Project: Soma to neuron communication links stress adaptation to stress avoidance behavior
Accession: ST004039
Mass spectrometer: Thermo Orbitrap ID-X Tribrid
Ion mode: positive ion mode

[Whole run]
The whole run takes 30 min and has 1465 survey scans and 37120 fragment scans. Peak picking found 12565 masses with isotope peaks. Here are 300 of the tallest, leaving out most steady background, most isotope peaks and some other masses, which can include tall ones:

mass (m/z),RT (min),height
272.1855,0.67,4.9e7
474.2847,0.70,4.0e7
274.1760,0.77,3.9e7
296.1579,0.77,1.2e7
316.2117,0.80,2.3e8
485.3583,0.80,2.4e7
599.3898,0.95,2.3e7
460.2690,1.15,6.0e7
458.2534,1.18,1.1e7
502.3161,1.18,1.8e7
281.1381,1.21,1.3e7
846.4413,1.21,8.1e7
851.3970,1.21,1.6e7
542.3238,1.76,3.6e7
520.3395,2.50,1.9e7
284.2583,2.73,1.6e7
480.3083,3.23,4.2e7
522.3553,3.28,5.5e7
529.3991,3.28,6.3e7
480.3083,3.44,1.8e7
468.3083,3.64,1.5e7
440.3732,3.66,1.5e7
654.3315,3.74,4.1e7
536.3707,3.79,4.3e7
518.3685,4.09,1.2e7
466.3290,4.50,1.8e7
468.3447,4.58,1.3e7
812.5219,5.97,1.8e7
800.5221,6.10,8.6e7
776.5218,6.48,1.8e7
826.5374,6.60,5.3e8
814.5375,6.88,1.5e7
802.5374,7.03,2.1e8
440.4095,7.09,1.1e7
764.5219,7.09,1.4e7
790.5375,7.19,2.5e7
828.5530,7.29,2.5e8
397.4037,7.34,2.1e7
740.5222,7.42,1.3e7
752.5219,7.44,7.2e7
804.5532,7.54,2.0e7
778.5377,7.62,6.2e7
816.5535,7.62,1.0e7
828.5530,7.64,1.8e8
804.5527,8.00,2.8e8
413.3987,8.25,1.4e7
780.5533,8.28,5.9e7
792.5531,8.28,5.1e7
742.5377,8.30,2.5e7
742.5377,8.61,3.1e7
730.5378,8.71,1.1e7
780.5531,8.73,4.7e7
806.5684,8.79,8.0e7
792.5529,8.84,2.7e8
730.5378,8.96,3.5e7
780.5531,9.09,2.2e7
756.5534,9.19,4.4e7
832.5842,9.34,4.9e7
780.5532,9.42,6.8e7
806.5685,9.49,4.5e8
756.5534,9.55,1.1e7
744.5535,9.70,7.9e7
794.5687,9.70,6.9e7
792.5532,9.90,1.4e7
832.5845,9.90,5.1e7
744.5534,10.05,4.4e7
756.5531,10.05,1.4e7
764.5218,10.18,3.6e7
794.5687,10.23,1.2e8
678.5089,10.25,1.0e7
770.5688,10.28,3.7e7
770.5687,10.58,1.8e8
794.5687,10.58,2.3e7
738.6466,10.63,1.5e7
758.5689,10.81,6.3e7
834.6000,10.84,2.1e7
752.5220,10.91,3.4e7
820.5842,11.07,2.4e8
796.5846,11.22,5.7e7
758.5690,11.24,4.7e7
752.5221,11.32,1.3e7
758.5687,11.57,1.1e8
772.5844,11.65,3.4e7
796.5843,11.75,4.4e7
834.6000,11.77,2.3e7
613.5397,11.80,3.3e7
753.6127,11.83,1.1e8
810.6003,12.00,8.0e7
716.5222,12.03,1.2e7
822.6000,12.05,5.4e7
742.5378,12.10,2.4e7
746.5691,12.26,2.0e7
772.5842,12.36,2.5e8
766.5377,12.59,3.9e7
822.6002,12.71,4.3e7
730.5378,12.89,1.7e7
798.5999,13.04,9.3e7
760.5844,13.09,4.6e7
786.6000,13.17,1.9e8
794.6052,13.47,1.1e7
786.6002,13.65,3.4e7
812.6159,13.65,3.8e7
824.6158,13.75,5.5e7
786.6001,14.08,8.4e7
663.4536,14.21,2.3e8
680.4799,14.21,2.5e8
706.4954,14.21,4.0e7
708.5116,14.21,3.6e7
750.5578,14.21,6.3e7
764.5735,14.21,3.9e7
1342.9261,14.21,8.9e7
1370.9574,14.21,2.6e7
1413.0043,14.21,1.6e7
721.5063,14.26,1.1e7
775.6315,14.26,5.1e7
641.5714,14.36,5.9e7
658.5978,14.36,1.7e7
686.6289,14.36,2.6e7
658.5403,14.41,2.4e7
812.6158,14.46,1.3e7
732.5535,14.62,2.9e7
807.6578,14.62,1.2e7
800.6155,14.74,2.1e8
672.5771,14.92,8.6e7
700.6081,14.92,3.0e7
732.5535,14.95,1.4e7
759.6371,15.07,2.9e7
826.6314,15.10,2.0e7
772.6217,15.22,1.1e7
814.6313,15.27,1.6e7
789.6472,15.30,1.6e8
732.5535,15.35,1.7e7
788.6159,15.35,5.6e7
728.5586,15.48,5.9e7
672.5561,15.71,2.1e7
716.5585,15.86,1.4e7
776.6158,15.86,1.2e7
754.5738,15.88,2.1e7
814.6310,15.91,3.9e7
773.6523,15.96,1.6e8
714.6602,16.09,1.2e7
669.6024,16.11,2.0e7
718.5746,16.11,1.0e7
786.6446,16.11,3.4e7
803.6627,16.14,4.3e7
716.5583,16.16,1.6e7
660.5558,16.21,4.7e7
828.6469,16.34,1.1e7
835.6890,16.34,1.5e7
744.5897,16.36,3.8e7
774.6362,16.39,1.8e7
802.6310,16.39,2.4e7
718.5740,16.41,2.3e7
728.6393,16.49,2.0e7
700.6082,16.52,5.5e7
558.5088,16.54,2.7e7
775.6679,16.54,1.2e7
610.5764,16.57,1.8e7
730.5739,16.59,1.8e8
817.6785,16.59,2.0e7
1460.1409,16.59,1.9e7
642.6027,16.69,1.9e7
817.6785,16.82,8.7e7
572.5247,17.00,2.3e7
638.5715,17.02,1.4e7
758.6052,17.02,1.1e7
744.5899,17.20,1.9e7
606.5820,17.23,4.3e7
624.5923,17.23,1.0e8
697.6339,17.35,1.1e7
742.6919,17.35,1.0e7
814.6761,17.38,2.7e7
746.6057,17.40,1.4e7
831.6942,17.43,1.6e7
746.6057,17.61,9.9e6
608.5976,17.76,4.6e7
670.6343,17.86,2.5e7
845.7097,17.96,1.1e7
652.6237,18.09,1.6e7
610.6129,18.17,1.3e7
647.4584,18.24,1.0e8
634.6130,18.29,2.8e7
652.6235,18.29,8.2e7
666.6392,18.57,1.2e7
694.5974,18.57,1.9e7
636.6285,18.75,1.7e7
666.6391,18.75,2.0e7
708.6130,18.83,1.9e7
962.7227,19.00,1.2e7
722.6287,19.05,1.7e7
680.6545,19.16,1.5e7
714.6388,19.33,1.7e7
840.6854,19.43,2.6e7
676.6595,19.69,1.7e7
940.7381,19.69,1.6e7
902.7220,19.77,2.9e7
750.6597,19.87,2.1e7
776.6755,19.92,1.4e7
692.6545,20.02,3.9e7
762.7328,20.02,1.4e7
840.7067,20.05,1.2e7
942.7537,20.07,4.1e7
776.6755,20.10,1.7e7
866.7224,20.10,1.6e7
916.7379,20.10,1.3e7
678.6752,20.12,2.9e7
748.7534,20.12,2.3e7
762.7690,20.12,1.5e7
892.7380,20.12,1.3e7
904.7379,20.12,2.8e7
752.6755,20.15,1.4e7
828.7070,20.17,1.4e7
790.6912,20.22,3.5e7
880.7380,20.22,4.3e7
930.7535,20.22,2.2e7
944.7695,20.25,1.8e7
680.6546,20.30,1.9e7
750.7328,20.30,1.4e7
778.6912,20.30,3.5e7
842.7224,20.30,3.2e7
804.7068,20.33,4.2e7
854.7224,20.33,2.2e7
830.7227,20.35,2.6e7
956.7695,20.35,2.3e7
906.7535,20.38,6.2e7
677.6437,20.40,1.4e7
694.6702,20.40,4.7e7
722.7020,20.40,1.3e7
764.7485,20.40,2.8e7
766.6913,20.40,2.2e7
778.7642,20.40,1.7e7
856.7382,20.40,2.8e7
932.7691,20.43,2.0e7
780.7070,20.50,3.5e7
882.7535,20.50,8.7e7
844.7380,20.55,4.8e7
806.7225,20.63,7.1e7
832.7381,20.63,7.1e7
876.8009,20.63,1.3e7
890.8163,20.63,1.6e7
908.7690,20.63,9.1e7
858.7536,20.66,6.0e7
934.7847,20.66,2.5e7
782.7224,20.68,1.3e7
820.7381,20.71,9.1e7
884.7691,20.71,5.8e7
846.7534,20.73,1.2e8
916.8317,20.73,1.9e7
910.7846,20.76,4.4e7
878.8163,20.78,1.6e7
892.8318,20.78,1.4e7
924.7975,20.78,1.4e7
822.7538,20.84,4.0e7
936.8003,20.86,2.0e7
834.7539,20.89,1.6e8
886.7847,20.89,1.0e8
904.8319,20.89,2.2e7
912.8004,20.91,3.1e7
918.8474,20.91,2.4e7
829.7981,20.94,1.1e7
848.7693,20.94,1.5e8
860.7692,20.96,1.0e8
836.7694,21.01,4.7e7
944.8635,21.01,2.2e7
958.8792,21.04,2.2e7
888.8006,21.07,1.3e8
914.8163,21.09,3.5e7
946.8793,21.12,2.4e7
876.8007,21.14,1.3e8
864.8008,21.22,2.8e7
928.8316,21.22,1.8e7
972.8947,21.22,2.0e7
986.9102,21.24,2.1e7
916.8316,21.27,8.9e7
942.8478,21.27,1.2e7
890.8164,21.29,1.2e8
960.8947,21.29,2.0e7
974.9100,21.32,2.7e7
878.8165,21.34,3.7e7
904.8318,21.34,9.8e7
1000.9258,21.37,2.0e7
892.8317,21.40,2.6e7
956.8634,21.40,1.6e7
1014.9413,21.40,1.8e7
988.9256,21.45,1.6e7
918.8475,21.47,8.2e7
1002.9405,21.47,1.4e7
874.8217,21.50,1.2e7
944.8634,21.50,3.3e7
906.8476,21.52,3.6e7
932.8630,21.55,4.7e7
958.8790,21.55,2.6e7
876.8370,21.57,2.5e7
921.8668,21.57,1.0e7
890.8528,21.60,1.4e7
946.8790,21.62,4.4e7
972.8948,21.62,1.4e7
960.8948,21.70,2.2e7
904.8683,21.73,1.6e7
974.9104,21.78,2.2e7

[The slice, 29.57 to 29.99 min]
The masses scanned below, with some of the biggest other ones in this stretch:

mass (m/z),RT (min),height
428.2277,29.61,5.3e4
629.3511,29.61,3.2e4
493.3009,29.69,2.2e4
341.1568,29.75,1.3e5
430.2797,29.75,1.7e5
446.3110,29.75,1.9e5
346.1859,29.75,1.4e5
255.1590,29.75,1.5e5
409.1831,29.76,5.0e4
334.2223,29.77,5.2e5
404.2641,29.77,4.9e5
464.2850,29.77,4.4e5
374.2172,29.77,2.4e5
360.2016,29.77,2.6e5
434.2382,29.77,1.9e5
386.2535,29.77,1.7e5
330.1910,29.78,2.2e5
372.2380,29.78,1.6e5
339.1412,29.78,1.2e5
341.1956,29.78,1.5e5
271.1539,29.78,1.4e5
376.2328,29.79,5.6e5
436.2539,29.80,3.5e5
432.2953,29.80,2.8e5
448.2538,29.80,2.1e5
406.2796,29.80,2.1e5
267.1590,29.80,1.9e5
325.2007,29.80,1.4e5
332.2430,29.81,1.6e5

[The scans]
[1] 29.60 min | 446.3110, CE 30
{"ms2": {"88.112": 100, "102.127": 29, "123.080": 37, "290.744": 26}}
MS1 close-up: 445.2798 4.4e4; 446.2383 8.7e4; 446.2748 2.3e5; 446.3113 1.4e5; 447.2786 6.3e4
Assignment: Tentative composition C23H44NO7+. This scan alone may not settle the call. The spectrum may be mixed.
Assigned peaks: m/z 88.112 C5H14N+ | m/z 102.127 C6H16N+ | m/z 123.080 C8H11O+

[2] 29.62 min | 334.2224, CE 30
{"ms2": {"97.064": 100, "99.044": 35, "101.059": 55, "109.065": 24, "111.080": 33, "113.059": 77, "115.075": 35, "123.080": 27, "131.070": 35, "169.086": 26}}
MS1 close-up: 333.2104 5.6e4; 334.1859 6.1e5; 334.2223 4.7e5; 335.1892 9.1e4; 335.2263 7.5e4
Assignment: C16H32NO6+; most likely C16H28O6 as [M+NH4]+. No structure assigned. The spectrum may be mixed.
Assigned peaks: m/z 97.064 C6H9O+ | m/z 99.044 C5H7O2+ | m/z 101.059 C5H9O2+ | m/z 109.065 C7H9O+ | m/z 111.080 C7H11O+ | m/z 113.059 C6H9O2+ | m/z 115.075 C6H11O2+ | m/z 123.080 C8H11O+ | m/z 131.070 C6H11O3+ | m/z 169.086 C9H13O3+

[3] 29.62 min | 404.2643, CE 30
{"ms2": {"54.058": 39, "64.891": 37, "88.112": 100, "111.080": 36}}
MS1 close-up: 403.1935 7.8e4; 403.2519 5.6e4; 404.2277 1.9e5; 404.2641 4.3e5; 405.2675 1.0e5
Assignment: Tentative composition C20H38NO7+. This scan alone may not settle the call.
Assigned peaks: m/z 88.112 C5H14N+ | m/z 111.080 C7H11O+

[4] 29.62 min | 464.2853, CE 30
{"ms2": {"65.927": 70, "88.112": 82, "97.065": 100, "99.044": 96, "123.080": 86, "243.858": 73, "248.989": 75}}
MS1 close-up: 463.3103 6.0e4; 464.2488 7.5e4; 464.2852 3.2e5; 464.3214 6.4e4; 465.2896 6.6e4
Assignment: Tentative composition C22H42NO9+. This ion alone may not settle the call.
Assigned peaks: m/z 88.112 C5H14N+ | m/z 97.065 C6H9O+ | m/z 99.044 C5H7O2+ | m/z 123.080 C8H11O+

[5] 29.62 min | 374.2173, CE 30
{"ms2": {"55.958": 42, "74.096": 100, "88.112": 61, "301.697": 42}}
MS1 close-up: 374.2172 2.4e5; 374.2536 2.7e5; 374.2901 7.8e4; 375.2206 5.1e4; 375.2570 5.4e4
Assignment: Tentative composition C18H32NO7+. This scan alone may not settle the call. The spectrum may be mixed.
Assigned peaks: m/z 74.096 C4H12N+ | m/z 88.112 C5H14N+

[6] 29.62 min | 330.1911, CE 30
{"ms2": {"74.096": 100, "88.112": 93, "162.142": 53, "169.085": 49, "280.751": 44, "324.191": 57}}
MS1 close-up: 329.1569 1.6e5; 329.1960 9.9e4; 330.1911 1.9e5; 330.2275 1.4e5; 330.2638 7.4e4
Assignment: Tentative composition C16H28NO6+. This scan alone may not settle the call. The spectrum may be mixed.
Assigned peaks: m/z 74.096 C4H12N+ | m/z 88.112 C5H14N+ | m/z 169.085 C9H13O3+

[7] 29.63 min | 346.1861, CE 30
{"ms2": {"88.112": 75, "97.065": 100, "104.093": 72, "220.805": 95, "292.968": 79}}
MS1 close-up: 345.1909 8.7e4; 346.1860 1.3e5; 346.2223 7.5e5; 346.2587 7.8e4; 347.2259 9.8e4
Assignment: Ion formula C16H28NO7+; adduct and structure open. This scan alone may not settle the call. The spectrum may be mixed.

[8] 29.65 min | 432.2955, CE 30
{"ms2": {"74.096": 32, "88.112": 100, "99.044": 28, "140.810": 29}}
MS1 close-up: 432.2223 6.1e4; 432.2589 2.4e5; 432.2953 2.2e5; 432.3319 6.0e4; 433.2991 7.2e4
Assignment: Tentative composition C22H42NO7+. The spectrum may be mixed.
Assigned peaks: m/z 74.096 C4H12N+ | m/z 88.112 C5H14N+ | m/z 99.044 C5H7O2+

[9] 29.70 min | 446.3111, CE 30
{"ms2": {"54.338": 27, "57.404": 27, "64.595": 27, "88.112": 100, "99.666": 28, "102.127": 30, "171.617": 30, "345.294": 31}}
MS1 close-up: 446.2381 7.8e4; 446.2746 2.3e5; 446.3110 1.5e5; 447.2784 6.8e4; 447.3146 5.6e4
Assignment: Tentative composition C23H44NO7+. This scan alone may not settle the call. Some main peaks are unassigned, so the spectrum may be mixed. The spectrum may be mixed.

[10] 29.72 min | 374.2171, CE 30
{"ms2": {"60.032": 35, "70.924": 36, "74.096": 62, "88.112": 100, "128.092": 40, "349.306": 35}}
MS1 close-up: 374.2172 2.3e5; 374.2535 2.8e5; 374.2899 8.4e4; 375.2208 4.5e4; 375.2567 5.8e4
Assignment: Tentative composition C18H32NO7+. This scan alone may not settle the call. The spectrum may be mixed.
Assigned peaks: m/z 74.096 C4H12N+ | m/z 88.112 C5H14N+

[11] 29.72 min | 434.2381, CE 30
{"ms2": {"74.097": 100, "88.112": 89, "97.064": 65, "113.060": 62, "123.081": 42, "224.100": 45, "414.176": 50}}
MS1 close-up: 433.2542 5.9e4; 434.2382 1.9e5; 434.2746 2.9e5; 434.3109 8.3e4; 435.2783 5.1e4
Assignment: Tentative composition C20H36NO9+. This scan alone may not settle the call. The spectrum may be mixed.
Assigned peaks: m/z 74.097 C4H12N+ | m/z 88.112 C5H14N+ | m/z 97.064 C6H9O+ | m/z 113.060 C6H9O2+

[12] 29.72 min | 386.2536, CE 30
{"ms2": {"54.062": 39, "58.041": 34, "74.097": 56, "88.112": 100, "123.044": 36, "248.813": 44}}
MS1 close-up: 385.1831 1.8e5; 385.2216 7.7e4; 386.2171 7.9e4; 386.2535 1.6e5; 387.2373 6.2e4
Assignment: Tentative composition C20H36NO6+. The spectrum may be mixed.
Assigned peaks: m/z 74.097 C4H12N+ | m/z 88.112 C5H14N+ | m/z 123.044 C7H7O2+

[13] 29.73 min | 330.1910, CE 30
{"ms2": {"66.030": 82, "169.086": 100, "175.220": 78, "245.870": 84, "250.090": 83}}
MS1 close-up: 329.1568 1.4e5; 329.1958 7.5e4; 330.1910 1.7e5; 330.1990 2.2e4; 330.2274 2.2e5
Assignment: Tentative composition C16H28NO6+. Some main peaks are unassigned, so the spectrum may be mixed. The spectrum may be mixed.

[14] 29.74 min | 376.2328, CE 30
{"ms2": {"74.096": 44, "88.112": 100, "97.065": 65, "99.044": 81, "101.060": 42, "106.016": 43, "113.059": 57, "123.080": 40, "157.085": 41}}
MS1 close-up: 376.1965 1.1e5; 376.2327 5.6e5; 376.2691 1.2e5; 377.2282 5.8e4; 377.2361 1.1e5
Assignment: Tentative composition C18H34NO7+.
Assigned peaks: m/z 74.096 C4H12N+ | m/z 88.112 C5H14N+ | m/z 97.065 C6H9O+ | m/z 99.044 C5H7O2+ | m/z 101.060 C5H9O2+ | m/z 113.059 C6H9O2+ | m/z 123.080 C8H11O+ | m/z 157.085 C8H13O3+

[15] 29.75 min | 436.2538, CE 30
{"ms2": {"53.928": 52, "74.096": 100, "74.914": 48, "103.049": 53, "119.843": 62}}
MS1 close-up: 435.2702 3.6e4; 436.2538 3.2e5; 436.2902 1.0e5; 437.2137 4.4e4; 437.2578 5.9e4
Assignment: Tentative composition C20H38NO9+. This ion alone may not settle the call. Some main peaks are unassigned, so the spectrum may be mixed.

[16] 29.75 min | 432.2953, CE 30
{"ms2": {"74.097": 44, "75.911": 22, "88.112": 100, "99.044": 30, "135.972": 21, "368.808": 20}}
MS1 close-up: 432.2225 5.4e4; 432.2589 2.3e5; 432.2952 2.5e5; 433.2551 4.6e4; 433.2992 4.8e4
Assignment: Tentative composition C22H42NO7+. The spectrum may be mixed.
Assigned peaks: m/z 74.097 C4H12N+ | m/z 88.112 C5H14N+ | m/z 99.044 C5H7O2+

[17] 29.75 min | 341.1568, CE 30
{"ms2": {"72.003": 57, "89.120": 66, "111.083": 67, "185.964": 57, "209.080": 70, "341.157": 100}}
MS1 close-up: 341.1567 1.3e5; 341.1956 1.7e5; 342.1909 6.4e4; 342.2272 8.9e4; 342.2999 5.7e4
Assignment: Tentative composition C15H26NaO7+. This ion alone may not settle the call. Some main peaks are unassigned, so the spectrum may be mixed. The spectrum may be mixed.

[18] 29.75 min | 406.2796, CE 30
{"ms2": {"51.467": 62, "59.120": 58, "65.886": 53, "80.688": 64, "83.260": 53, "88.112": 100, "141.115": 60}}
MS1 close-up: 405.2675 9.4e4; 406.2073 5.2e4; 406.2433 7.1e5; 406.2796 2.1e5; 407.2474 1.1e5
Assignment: Tentative composition C20H40NO7+. This scan alone may not settle the call. Some main peaks are unassigned, so the spectrum may be mixed. The spectrum may be mixed.

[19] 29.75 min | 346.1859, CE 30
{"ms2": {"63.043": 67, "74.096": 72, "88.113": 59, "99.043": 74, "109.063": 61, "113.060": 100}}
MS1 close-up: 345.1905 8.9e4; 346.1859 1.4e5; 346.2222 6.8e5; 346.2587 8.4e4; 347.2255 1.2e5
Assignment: Ion formula C16H28NO7+; adduct and structure open. This scan alone may not settle the call. The spectrum may be mixed.
Assigned peaks: m/z 63.043 C2H7O2+ | m/z 74.096 C4H12N+ | m/z 88.113 C5H14N+ | m/z 99.043 C5H7O2+ | m/z 113.060 C6H9O2+

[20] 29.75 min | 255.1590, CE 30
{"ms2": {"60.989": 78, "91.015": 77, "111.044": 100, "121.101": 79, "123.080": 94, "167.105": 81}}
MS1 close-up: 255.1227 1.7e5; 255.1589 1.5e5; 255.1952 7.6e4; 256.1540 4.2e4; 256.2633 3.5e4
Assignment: Tentative composition C14H23O4+. This scan alone may not settle the call. The spectrum may be mixed.
Assigned peaks: m/z 111.044 C6H7O2+ | m/z 121.101 C9H13+ | m/z 123.080 C8H11O+

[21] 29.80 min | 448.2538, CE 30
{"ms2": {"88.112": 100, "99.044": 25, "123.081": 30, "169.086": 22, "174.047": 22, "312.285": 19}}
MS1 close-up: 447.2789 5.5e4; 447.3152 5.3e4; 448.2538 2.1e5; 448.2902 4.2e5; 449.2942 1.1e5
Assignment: Low-mass fragments fit 169.086 C9H13O3+, 99.044 C5H7O2+, 88.112 C5H14N+. No confident formula. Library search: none. The spectrum may be mixed.

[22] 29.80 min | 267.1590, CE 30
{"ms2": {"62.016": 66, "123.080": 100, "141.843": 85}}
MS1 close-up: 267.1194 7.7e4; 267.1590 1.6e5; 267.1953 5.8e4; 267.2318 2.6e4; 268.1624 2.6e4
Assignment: Ion formula C15H23O4+; adduct and structure open.
Assigned peaks: m/z 123.080 C8H11O+

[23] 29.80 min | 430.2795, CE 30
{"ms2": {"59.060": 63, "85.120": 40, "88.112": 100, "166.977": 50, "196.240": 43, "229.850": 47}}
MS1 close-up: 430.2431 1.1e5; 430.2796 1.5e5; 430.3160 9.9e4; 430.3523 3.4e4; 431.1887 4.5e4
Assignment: Tentative composition C22H40NO7+. This ion alone may not settle the call. Some main peaks are unassigned, so the spectrum may be mixed. The spectrum may be mixed.

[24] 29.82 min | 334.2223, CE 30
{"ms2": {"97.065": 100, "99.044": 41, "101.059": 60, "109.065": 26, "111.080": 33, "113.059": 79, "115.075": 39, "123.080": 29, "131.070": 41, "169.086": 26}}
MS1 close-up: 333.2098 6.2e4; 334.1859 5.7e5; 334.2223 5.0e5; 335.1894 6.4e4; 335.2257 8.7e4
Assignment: C16H32NO6+; most likely C16H28O6 as [M+NH4]+. No structure assigned.
Assigned peaks: m/z 97.065 C6H9O+ | m/z 99.044 C5H7O2+ | m/z 101.059 C5H9O2+ | m/z 109.065 C7H9O+ | m/z 111.080 C7H11O+ | m/z 113.059 C6H9O2+ | m/z 115.075 C6H11O2+ | m/z 123.080 C8H11O+ | m/z 131.070 C6H11O3+ | m/z 169.086 C9H13O3+

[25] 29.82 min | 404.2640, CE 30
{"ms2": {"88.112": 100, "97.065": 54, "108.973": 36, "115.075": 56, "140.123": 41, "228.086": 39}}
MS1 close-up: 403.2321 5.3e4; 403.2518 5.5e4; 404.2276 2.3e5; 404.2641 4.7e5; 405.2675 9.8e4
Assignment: Tentative composition C20H38NO7+.
Assigned peaks: m/z 88.112 C5H14N+ | m/z 97.065 C6H9O+ | m/z 115.075 C6H11O2+

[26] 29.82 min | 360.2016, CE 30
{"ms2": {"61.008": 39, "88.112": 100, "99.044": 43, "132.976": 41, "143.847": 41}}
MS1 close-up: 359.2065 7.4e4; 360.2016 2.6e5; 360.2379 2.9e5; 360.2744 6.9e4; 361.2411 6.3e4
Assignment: Tentative composition C17H30NO7+. This scan alone may not settle the call. The spectrum may be mixed.
Assigned peaks: m/z 88.112 C5H14N+ | m/z 99.044 C5H7O2+ | m/z 132.976 C3HO6+

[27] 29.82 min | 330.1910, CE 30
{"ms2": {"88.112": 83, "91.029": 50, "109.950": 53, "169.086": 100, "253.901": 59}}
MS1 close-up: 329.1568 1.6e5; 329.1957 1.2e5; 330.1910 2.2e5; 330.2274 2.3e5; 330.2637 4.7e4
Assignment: Tentative composition C16H28NO6+. The spectrum may be mixed.
Assigned peaks: m/z 88.112 C5H14N+ | m/z 169.086 C9H13O3+

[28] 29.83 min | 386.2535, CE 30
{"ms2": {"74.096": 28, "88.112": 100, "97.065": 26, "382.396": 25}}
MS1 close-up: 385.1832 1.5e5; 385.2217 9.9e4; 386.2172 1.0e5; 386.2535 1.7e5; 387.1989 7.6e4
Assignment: Tentative composition C20H36NO6+. This scan alone may not settle the call. The spectrum may be mixed.
Assigned peaks: m/z 74.096 C4H12N+ | m/z 88.112 C5H14N+ | m/z 97.065 C6H9O+

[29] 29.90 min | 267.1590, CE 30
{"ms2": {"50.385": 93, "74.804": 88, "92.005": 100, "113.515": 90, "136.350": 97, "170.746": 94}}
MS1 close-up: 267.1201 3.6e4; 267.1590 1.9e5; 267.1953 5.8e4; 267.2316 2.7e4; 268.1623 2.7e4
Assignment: Ion formula C15H23O4+; adduct and structure open. This scan alone may not settle the call. Some main peaks are unassigned, so the spectrum may be mixed.

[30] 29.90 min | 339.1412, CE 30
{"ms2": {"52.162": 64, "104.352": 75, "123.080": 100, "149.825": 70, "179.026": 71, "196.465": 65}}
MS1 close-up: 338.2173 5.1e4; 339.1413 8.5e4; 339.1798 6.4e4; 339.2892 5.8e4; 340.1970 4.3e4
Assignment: Tentative composition C15H24NaO7+. This ion alone may not settle the call. Some main peaks are unassigned, so the spectrum may be mixed. The spectrum may be mixed.

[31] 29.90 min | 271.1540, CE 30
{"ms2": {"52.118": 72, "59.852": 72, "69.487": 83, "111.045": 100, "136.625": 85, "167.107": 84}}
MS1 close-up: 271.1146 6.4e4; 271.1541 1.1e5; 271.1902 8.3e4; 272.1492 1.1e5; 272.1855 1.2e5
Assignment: Tentative composition C14H23O5+. This scan alone may not settle the call. Some main peaks are unassigned, so the spectrum may be mixed. The spectrum may be mixed.

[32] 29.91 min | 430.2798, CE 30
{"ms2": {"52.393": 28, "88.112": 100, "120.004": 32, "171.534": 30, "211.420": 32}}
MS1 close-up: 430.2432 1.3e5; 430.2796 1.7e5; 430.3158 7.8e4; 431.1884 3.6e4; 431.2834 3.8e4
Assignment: Tentative composition C22H40NO7+. This ion alone may not settle the call. The spectrum may be mixed.

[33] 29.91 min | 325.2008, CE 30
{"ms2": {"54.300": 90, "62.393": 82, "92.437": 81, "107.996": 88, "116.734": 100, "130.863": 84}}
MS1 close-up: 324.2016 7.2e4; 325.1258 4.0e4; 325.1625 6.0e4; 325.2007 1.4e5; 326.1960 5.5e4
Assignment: Ion formula C18H29O5+; adduct and structure open. This scan alone may not settle the call. Some main peaks are unassigned, so the spectrum may be mixed. The spectrum may be mixed.

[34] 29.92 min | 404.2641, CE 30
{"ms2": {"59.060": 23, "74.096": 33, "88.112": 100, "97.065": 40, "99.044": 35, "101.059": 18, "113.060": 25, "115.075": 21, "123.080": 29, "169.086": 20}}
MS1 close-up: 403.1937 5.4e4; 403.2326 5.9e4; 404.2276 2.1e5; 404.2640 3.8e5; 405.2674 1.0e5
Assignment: Tentative composition C20H38NO7+.
Assigned peaks: m/z 74.096 C4H12N+ | m/z 88.112 C5H14N+ | m/z 97.065 C6H9O+ | m/z 99.044 C5H7O2+ | m/z 101.059 C5H9O2+ | m/z 113.060 C6H9O2+ | m/z 115.075 C6H11O2+ | m/z 123.080 C8H11O+ | m/z 169.086 C9H13O3+

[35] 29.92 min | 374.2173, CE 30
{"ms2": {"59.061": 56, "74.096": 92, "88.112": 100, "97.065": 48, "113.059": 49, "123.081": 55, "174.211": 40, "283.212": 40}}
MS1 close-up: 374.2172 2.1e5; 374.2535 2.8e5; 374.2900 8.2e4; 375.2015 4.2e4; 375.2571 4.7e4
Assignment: Tentative composition C18H32NO7+. This scan alone may not settle the call. The spectrum may be mixed.
Assigned peaks: m/z 74.096 C4H12N+ | m/z 88.112 C5H14N+ | m/z 97.065 C6H9O+ | m/z 113.059 C6H9O2+ | m/z 123.081 C8H11O+

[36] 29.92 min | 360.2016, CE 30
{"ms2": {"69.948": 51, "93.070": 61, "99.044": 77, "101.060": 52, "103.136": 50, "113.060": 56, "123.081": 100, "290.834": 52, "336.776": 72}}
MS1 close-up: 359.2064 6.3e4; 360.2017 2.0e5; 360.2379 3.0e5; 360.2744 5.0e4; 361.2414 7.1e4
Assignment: Tentative composition C17H30NO7+. This ion alone may not settle the call. The spectrum may be mixed.
Assigned peaks: m/z 93.070 C7H9+ | m/z 99.044 C5H7O2+ | m/z 101.060 C5H9O2+ | m/z 113.060 C6H9O2+ | m/z 123.081 C8H11O+

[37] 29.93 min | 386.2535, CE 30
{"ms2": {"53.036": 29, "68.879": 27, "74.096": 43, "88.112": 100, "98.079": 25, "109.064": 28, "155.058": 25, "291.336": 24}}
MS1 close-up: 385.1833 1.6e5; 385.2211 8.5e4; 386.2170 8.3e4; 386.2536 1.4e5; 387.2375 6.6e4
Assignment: Tentative composition C20H36NO6+. The spectrum may be mixed.
Assigned peaks: m/z 74.096 C4H12N+ | m/z 88.112 C5H14N+ | m/z 109.064 C7H9O+

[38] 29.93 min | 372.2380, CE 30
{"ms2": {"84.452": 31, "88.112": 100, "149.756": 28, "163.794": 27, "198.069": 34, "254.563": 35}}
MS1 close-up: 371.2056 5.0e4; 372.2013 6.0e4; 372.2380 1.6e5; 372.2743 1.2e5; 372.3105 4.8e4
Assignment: Tentative composition C19H34NO6+. This ion alone may not settle the call. The spectrum may be mixed.

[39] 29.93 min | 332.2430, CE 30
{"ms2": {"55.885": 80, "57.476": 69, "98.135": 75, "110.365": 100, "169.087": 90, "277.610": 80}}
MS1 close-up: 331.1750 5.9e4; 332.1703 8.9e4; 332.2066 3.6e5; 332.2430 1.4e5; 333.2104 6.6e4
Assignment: Tentative composition C17H34NO5+. This scan alone may not settle the call. Some main peaks are unassigned, so the spectrum may be mixed. The spectrum may be mixed.

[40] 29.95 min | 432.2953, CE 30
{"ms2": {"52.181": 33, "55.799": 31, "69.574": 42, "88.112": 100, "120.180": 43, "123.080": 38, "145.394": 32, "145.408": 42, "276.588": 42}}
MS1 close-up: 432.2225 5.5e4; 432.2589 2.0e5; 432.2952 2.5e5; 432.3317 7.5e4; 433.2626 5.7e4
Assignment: Tentative composition C22H42NO7+. This scan alone may not settle the call. Some main peaks are unassigned, so the spectrum may be mixed. The spectrum may be mixed.

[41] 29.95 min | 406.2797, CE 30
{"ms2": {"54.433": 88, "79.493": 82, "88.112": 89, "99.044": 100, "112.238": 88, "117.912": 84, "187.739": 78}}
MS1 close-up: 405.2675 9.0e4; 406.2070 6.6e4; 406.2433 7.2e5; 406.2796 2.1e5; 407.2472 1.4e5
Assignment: Tentative composition C20H40NO7+. Some main peaks are unassigned, so the spectrum may be mixed. The spectrum may be mixed.

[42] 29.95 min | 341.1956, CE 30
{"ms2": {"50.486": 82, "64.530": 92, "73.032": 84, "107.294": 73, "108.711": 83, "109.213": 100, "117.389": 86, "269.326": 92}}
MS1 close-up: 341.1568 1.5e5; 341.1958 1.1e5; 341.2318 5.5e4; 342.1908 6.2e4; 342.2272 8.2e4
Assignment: Tentative composition C18H29O6+. This scan alone may not settle the call. Some main peaks are unassigned, so the spectrum may be mixed. The spectrum may be mixed.

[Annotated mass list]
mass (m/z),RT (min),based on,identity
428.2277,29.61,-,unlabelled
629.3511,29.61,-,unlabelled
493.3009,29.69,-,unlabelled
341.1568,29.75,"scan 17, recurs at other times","tentatively C15H26NaO7+ (the spectrum may be mixed) (perhaps background, or a peak's tail)"
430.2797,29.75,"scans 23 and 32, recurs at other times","tentatively C22H40NO7+ (the spectrum may be mixed) (perhaps background, or a peak's tail)"
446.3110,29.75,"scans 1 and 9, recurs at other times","tentatively C23H44NO7+ (the spectrum may be mixed) (perhaps background, or a peak's tail)"
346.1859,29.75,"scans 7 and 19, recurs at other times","probably C16H28NO7+ (the spectrum may be mixed) (perhaps background, or a peak's tail)"
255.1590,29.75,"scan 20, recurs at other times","tentatively C14H23O4+ (the spectrum may be mixed) (perhaps background, or a peak's tail)"
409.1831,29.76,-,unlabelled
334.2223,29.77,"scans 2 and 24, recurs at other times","probably C16H28O6 [M+NH4]+ (the spectrum may be mixed) (perhaps background, or a peak's tail)"
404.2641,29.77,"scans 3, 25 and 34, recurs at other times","tentatively C20H38NO7+ (perhaps background, or a peak's tail)"
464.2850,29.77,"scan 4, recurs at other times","tentatively C22H42NO9+ (perhaps background, or a peak's tail)"
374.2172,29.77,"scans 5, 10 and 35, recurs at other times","tentatively C18H32NO7+ (the spectrum may be mixed) (perhaps background, or a peak's tail)"
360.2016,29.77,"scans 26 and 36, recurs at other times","tentatively C17H30NO7+ (the spectrum may be mixed) (perhaps background, or a peak's tail)"
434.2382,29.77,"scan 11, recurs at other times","tentatively C20H36NO9+ (the spectrum may be mixed) (perhaps background, or a peak's tail)"
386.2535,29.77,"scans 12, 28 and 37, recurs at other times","tentatively C20H36NO6+ (the spectrum may be mixed) (perhaps background, or a peak's tail)"
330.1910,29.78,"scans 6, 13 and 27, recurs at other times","tentatively C16H28NO6+ (the spectrum may be mixed) (perhaps background, or a peak's tail)"
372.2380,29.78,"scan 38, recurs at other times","tentatively C19H34NO6+ (the spectrum may be mixed) (perhaps background, or a peak's tail)"
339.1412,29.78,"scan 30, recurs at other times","tentatively C15H24NaO7+ (the spectrum may be mixed) (perhaps background, or a peak's tail)"
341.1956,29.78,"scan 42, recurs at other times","tentatively C18H29O6+ (the spectrum may be mixed) (perhaps background, or a peak's tail)"
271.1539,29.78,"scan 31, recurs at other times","tentatively C14H23O5+ (the spectrum may be mixed) (perhaps background, or a peak's tail)"
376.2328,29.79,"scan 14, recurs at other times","tentatively C18H34NO7+ (perhaps background, or a peak's tail)"
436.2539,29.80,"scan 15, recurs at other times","tentatively C20H38NO9+ (the spectrum may be mixed) (perhaps background, or a peak's tail)"
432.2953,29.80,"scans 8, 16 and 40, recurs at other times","tentatively C22H42NO7+ (the spectrum may be mixed) (perhaps background, or a peak's tail)"
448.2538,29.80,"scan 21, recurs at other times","unlabelled (perhaps background, or a peak's tail)"
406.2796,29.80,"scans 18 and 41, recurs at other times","tentatively C20H40NO7+ (the spectrum may be mixed) (perhaps background, or a peak's tail)"
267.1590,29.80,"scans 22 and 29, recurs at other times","C15H23O4+ (perhaps background, or a peak's tail)"
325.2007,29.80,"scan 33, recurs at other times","probably C18H29O5+ (the spectrum may be mixed) (perhaps background, or a peak's tail)"
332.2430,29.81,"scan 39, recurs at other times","tentatively C17H34NO5+ (the spectrum may be mixed) (perhaps background, or a peak's tail)"